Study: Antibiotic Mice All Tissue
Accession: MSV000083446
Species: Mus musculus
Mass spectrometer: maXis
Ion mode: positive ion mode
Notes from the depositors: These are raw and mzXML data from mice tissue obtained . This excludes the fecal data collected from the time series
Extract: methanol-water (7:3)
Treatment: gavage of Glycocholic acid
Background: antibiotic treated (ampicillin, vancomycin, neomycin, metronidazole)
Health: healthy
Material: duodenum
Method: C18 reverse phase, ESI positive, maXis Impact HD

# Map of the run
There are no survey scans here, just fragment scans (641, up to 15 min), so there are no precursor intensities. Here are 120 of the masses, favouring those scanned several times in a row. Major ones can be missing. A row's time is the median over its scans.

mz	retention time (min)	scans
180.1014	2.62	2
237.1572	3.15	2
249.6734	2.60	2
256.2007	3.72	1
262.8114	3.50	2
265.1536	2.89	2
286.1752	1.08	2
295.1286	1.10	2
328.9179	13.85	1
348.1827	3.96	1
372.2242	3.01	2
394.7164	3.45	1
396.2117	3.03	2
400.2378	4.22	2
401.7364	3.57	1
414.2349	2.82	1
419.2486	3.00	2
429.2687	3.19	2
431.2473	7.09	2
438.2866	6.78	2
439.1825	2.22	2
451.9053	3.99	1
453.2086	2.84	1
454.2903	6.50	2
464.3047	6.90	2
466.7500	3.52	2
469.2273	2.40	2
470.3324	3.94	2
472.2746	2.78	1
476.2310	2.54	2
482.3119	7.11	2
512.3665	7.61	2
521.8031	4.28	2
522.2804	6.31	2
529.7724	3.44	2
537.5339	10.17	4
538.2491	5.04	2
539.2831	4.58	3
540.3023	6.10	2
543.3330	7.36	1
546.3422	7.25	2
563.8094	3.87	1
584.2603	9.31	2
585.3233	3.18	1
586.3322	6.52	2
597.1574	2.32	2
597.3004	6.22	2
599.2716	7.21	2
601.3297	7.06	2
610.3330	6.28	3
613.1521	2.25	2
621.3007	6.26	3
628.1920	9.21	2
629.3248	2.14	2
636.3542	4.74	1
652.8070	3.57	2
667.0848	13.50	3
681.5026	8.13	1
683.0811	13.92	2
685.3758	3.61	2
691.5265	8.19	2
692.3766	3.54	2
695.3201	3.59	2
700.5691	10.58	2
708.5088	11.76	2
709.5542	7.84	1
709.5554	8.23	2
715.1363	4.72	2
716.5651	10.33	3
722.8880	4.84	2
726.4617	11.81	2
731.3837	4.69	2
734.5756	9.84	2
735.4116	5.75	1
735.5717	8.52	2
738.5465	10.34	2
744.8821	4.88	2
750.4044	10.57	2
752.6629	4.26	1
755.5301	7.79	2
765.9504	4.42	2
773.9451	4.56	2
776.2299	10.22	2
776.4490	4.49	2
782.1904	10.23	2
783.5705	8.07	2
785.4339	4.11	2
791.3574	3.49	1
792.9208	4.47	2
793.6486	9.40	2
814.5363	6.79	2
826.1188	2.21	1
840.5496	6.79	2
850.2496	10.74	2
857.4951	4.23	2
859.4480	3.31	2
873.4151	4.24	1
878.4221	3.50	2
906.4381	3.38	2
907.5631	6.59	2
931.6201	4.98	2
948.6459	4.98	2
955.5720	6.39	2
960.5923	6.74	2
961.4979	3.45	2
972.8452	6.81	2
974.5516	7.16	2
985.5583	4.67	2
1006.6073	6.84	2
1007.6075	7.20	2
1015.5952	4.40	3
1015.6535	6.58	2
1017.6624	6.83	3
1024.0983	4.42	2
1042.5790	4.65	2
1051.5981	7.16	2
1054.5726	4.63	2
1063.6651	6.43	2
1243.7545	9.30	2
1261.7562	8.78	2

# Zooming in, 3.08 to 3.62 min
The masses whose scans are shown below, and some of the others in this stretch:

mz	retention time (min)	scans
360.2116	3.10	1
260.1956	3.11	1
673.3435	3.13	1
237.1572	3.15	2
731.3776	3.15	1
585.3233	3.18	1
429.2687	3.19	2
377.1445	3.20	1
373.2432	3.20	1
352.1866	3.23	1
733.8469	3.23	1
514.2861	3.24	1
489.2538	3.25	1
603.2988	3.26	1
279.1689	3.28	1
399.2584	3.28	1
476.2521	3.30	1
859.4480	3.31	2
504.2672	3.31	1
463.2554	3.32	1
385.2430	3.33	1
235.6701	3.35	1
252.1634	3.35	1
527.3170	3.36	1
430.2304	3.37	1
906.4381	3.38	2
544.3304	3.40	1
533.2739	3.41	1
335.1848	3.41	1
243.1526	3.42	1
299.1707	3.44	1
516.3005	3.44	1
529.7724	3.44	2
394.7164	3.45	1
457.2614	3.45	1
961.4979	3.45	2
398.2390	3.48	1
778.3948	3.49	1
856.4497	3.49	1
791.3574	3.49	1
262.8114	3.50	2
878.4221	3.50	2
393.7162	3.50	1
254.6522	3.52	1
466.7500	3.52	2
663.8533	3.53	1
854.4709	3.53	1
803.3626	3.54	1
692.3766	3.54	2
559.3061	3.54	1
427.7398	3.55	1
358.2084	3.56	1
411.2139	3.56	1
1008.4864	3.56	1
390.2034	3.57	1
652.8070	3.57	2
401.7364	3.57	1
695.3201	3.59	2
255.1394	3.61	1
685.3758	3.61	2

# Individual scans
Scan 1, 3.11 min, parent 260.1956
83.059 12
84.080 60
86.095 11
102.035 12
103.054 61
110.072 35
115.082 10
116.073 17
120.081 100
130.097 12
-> Fragments with one fitting formula: 86.095 C5H12N+, 84.080 C5H10N+. Often a marker: 84.080 (lysine or pipecolate immonium); isomers are possible. Tentative formulas, best first: C12H26N3O3+, score 0.22. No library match.

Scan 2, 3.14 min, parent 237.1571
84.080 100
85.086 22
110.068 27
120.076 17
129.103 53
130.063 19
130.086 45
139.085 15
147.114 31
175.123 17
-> Tentative composition C13H21N2O2+. This spectrum alone may not be enough to confirm it.

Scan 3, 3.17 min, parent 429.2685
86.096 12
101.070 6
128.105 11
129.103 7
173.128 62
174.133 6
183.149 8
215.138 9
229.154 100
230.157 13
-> Ion C20H37N4O6+, likely [M+H]+ of C20H36N4O6; structure open. (p = 0.96).
Annotated peaks:
86.096 = C5H12N+
101.070 = C4H9N2O+
128.105 = C7H14NO+
129.103 = C6H13N2O+
173.128 = C8H17N2O2+
183.149 = C10H19N2O+
215.138 = C10H19N2O3+
229.154 = C11H21N2O3+
Candidates for C20H36N4O6 [M+H]+, with the chance of each:
0.07 CCC(C)C(NC(=O)C1CCCN1C(=O)C(NC(=O)C(N)C(C)O)C(C)C)C(=O)O (in silico)
0.06 CC(C)CC(NC(=O)C1CCCN1C(=O)C(NC(=O)C(N)C(C)O)C(C)C)C(=O)O (in silico)
0.87 something else

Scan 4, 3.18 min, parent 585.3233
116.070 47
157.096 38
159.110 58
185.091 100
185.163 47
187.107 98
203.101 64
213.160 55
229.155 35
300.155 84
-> Fragments with one fitting formula: 116.070 C5H10NO2+. No formula scored well. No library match.

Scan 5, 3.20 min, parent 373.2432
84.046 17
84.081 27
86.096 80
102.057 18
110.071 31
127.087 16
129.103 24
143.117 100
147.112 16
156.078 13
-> Tentative composition C17H33N4O5+. (p = 0.56).
Annotated peaks:
84.081 = C5H10N+
86.096 = C5H12N+
110.071 = C5H8N3+
127.087 = C6H11N2O+
143.117 = C7H15N2O+
147.112 = C6H15N2O2+
Candidates for C17H32N4O5 [M+H]+, with the chance of each:
0.06 CCC(C)C(NC(=O)C(C)NC(=O)C(NC(=O)CN)C(C)CC)C(=O)O (in silico)
0.04 CCC(C)C(NC(=O)CN)C(=O)NC(CC(C)C)C(=O)NC(C)C(=O)O
0.90 something else

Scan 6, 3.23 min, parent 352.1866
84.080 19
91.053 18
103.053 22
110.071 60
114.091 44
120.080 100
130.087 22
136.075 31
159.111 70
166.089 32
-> [M+H]+ of C17H25N3O5; a weak lead is Val-Ser-Phe, CC(C)C(N)C(=O)NC(CO)C(=O)NC(Cc1ccccc1)C(=O)O or something close to it. This scan alone may not settle the call. (p = 0.51).
Annotated peaks:
84.080 = C5H10N+
91.053 = C7H7+
103.053 = C8H7+
110.071 = C5H8N3+
114.091 = C6H12NO+
120.080 = C8H10N+
130.087 = C6H12NO2+
136.075 = C8H10NO+

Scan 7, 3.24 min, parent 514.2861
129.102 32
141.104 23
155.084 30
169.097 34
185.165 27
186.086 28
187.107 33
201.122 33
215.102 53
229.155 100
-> No formula scored well. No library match.

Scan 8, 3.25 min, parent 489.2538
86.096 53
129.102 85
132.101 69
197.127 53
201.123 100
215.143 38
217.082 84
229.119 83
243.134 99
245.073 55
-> Fragments with one fitting formula: 86.096 C5H12N+. Often a marker: 86.096 (leucine or isoleucine immonium); isomers are possible. No formula scored well. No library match.

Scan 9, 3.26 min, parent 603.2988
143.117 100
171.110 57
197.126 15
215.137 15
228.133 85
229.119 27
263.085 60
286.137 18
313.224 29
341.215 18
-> No formula scored well. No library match.

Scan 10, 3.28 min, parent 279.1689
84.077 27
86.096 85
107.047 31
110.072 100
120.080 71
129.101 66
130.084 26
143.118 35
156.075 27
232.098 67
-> Ion C15H23N2O3+, likely [M+H]+ of C15H22N2O3; structure open. (p = 0.78). Likely class: Carboxylic acids and derivatives.
Annotated peaks:
86.096 = C5H12N+
107.047 = C7H7O+
120.080 = C8H10N+
129.101 = C6H13N2O+
130.084 = C6H12NO2+
143.118 = C7H15N2O+
Candidates for C15H22N2O3 [M+H]+, with the chance of each:
0.09 H-Leu-Phe-OH, CC(C)CC(N)C(=O)NC(Cc1ccccc1)C(=O)O
0.03 H-Ile-Phe, CCC(C)C(N)C(=O)NC(Cc1ccccc1)C(=O)O
0.88 something else

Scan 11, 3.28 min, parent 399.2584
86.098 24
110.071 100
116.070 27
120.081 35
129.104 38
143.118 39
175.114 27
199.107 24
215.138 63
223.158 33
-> Fragments with one fitting formula: 120.081 C8H10N+, 116.070 C5H10NO2+. Often a marker: 120.081 (phenylalanine immonium); isomers are possible. No formula scored well. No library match.

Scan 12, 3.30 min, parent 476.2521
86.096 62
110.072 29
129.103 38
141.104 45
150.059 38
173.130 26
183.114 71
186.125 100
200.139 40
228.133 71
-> Fragments with one fitting formula: 129.103 C6H13N2O+, 86.096 C5H12N+. Often a marker: 86.096 (leucine or isoleucine immonium); isomers are possible. No formula scored well. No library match.

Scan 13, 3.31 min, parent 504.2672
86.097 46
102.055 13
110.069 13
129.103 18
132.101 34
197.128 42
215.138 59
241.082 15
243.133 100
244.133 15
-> Fragments with one fitting formula: 129.103 C6H13N2O+, 102.055 C4H8NO2+. No formula scored well. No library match.

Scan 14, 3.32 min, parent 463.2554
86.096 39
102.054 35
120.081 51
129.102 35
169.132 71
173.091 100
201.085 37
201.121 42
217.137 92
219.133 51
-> Fragments with one fitting formula: 120.081 C8H10N+, 102.054 C4H8NO2+, 86.096 C5H12N+. Often a marker: 120.081 (phenylalanine immonium), 86.096 (leucine or isoleucine immonium); isomers are possible. No formula scored well. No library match.

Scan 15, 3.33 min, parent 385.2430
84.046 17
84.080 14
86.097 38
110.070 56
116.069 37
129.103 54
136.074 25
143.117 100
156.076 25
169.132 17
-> Tentative composition C18H33N4O5+. (p = 0.56).
Annotated peaks:
84.080 = C5H10N+
86.097 = C5H12N+
110.070 = C5H8N3+
116.069 = C5H10NO2+
129.103 = C6H13N2O+
136.074 = C8H10NO+
143.117 = C7H15N2O+
156.076 = C6H10N3O2+
169.132 = C9H17N2O+

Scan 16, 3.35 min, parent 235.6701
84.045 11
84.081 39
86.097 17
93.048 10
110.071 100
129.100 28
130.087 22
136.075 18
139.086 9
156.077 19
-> No formula scored well. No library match.

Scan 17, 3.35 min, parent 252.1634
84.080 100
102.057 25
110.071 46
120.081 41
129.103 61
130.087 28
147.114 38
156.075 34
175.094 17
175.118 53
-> No formula scored well. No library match.

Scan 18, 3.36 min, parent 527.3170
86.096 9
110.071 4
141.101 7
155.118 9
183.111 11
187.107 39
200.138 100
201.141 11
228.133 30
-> Tentative composition C24H43N6O7+. (p = 0.69).
Annotated peaks:
86.096 = C5H12N+
110.071 = C5H8N3+
141.101 = C7H13N2O+
155.118 = C8H15N2O+
183.111 = C9H15N2O2+
187.107 = C8H15N2O3+
200.138 = C9H18N3O2+
228.133 = C10H18N3O3+

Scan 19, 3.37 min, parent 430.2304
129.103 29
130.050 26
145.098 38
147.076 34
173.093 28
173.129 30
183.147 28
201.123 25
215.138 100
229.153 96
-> Fragments with one fitting formula: 130.050 C5H8NO3+, 129.103 C6H13N2O+. No formula scored well. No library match.

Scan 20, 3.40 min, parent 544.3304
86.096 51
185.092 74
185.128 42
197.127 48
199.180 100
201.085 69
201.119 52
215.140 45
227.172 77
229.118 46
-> Tentative composition C25H46N5O8+. (p = 0.65).
Annotated peaks:
86.096 = C5H12N+
185.092 = C8H13N2O3+
185.128 = C9H17N2O2+
197.127 = C10H17N2O2+
199.180 = C11H23N2O+
229.118 = C10H17N2O4+

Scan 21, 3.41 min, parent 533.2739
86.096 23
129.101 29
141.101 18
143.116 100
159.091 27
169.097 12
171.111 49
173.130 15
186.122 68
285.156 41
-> Tentative composition C22H41N6O7S+. (p = 0.65).
Annotated peaks:
86.096 = C5H12N+
129.101 = C6H13N2O+
141.101 = C7H13N2O+
143.116 = C7H15N2O+
159.091 = C10H11N2+
169.097 = C8H13N2O2+
171.111 = C8H15N2O2+

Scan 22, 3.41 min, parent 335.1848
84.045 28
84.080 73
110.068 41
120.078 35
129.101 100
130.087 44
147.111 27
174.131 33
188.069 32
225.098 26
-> Fragments with one fitting formula: 147.111 C6H15N2O2+, 130.087 C6H12NO2+, 84.080 C5H10N+, 84.045 C4H6NO+. Often a marker: 84.080 (lysine or pipecolate immonium), 84.045 (glutamate or glutamine fragment); isomers are possible. No formula scored well. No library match.

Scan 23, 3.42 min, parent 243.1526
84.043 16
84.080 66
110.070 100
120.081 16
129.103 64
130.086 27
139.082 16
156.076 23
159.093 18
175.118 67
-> Fragments with one fitting formula: 129.103 C6H13N2O+, 84.080 C5H10N+. Often a marker: 84.080 (lysine or pipecolate immonium); isomers are possible. No formula scored well. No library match.

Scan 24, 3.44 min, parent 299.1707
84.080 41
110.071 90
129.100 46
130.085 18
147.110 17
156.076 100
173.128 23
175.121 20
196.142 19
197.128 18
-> Fragments with one fitting formula: 84.080 C5H10N+. Often a marker: 84.080 (lysine or pipecolate immonium); isomers are possible. No formula scored well. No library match.

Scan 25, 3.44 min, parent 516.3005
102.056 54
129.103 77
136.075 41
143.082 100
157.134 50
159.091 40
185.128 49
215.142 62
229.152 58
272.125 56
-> Ion C23H42N5O8+, likely [M+H]+ of C23H41N5O8; structure open. This scan alone may not settle the call. (p = 0.84).
Annotated peaks:
129.103 = C6H13N2O+
136.075 = C8H10NO+
143.082 = C6H11N2O2+
157.134 = C8H17N2O+
159.091 = C10H11N2+
185.128 = C9H17N2O2+
215.142 = C15H19O+

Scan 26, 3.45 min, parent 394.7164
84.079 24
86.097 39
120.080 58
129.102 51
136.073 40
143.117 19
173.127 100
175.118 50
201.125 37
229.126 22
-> Fragments with one fitting formula: 120.080 C8H10N+, 86.097 C5H12N+, 84.079 C5H10N+. Often a marker: 120.080 (phenylalanine immonium), 86.097 (leucine or isoleucine immonium), 84.079 (lysine or pipecolate immonium); isomers are possible. No formula scored well. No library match.

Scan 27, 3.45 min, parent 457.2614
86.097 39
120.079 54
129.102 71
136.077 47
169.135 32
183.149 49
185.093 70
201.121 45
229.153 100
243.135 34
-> Tentative composition C21H37N4O7+. This spectrum alone may not be enough to confirm it. (p = 0.52).
Annotated peaks:
86.097 = C5H12N+
120.079 = C8H10N+
129.102 = C6H13N2O+
183.149 = C10H19N2O+
201.121 = C9H17N2O3+
229.153 = C11H21N2O3+

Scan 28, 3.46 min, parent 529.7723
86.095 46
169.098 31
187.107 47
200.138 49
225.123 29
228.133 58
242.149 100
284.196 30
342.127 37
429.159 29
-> Fragments with one fitting formula: 86.095 C5H12N+. Often a marker: 86.095 (leucine or isoleucine immonium); isomers are possible. No formula scored well. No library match.

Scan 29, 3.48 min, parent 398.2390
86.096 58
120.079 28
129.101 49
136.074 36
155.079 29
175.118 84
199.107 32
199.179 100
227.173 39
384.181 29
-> Fragments with one fitting formula: 86.096 C5H12N+. Often a marker: 86.096 (leucine or isoleucine immonium); isomers are possible. No formula scored well. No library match.

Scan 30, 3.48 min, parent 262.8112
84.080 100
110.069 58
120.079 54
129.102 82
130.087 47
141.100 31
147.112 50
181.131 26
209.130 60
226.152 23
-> No formula scored well. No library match.

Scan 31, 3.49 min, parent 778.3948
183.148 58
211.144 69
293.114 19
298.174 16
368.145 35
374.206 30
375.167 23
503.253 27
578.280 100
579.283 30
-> Ion C36H56N7O12+, likely [M+H]+ of C36H55N7O12; structure open. (p = 0.94). Likely class: Polypeptides.
Annotated peaks:
183.148 = C10H19N2O+
211.144 = C11H19N2O2+
503.253 = C18H39N4O12+
578.280 = C27H40N5O9+

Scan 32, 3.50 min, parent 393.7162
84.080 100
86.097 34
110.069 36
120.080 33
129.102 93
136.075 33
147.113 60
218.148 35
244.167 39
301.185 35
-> Fragments with one fitting formula: 120.080 C8H10N+, 86.097 C5H12N+, 84.080 C5H10N+. Often a marker: 120.080 (phenylalanine immonium), 86.097 (leucine or isoleucine immonium), 84.080 (lysine or pipecolate immonium); isomers are possible. No formula scored well. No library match.

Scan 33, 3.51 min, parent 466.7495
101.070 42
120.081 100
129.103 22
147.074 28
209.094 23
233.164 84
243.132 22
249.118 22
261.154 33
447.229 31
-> Fragments with one fitting formula: 129.103 C6H13N2O+, 120.081 C8H10N+, 101.070 C4H9N2O+. Often a marker: 120.081 (phenylalanine immonium); isomers are possible. No formula scored well. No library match.

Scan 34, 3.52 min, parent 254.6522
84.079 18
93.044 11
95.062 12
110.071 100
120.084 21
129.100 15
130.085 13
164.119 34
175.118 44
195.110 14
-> No formula scored well. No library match.

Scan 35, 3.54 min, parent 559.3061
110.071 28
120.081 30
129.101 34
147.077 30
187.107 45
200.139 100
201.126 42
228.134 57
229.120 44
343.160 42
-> Tentative composition C24H43N6O9+. This scan alone may not settle the call. (p = 0.71).
Annotated peaks:
110.071 = C5H8N3+
120.081 = C8H10N+
129.101 = C6H13N2O+
147.077 = C5H11N2O3+
187.107 = C8H15N2O3+
200.139 = C9H18N3O2+
201.126 = C14H17O+
228.134 = C10H18N3O3+
343.160 = C14H23N4O6+

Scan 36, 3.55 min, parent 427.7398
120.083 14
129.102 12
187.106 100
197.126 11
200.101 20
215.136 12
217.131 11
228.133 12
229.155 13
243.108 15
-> No formula scored well. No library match.

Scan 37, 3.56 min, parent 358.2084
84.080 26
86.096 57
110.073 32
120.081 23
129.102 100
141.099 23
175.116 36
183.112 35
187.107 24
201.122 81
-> Fragments with one fitting formula: 120.081 C8H10N+, 86.096 C5H12N+, 84.080 C5H10N+. Often a marker: 120.081 (phenylalanine immonium), 86.096 (leucine or isoleucine immonium), 84.080 (lysine or pipecolate immonium); isomers are possible. No formula scored well. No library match.

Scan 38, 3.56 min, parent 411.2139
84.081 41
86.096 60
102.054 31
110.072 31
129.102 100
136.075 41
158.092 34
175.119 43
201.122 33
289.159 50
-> Fragments with one fitting formula: 102.054 C4H8NO2+, 86.096 C5H12N+, 84.081 C5H10N+. Often a marker: 86.096 (leucine or isoleucine immonium), 84.081 (lysine or pipecolate immonium); isomers are possible. No formula scored well. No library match.

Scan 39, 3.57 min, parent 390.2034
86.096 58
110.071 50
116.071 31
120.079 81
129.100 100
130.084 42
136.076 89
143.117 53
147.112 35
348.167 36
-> Fragments with one fitting formula: 116.071 C5H10NO2+, 86.096 C5H12N+. Often a marker: 86.096 (leucine or isoleucine immonium); isomers are possible. No formula scored well. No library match.

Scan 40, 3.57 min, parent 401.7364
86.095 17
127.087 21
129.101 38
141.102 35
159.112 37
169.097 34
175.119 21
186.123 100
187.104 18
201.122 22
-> Fragments with one fitting formula: 127.087 C6H11N2O+, 86.095 C5H12N+. Often a marker: 86.095 (leucine or isoleucine immonium); isomers are possible. No formula scored well. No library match.

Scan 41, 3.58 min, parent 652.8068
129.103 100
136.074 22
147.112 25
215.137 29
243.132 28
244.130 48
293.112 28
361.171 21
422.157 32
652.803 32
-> Fragments with one fitting formula: 147.112 C6H15N2O2+, 129.103 C6H13N2O+. No formula scored well. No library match.

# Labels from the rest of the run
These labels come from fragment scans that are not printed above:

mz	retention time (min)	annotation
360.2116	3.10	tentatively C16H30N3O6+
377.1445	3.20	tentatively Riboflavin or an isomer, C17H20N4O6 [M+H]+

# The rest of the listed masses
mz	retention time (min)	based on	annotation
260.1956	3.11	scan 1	unlabelled
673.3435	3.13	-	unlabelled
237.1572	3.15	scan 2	tentatively C13H21N2O2+
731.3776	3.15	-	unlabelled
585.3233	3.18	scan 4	unlabelled
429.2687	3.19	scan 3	probably C20H36N4O6 [M+H]+
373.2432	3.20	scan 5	tentatively C17H33N4O5+
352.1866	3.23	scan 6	tentatively Val-Ser-Phe or an isomer, C17H25N3O5 [M+H]+
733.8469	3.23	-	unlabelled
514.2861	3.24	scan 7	unlabelled
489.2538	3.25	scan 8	unlabelled
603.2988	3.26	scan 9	unlabelled
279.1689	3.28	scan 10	probably C15H22N2O3 [M+H]+
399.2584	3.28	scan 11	unlabelled
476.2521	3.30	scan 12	unlabelled
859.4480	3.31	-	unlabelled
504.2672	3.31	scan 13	unlabelled
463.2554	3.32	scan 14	unlabelled
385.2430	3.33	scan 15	tentatively C18H33N4O5+
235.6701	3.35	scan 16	unlabelled
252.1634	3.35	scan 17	unlabelled
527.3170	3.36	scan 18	tentatively C24H43N6O7+
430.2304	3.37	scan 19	unlabelled
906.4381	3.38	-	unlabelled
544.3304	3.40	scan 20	tentatively C25H46N5O8+
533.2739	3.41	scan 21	tentatively C22H41N6O7S+
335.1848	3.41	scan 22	unlabelled
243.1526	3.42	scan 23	unlabelled
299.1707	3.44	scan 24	unlabelled
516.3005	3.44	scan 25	probably C23H41N5O8 [M+H]+
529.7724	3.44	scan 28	unlabelled
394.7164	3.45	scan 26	unlabelled
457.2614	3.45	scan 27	tentatively C21H37N4O7+
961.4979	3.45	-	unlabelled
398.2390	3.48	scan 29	unlabelled
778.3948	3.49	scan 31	probably C36H55N7O12 [M+H]+
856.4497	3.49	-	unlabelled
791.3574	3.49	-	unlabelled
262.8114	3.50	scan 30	unlabelled
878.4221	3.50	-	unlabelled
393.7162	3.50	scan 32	unlabelled
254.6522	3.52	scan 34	unlabelled
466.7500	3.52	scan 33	unlabelled
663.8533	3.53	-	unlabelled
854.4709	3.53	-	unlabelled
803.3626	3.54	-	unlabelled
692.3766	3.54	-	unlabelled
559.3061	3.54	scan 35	tentatively C24H43N6O9+
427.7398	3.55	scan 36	unlabelled
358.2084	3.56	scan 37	unlabelled
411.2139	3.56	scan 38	unlabelled
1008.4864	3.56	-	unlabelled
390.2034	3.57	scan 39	unlabelled
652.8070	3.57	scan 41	unlabelled
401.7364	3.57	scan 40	unlabelled
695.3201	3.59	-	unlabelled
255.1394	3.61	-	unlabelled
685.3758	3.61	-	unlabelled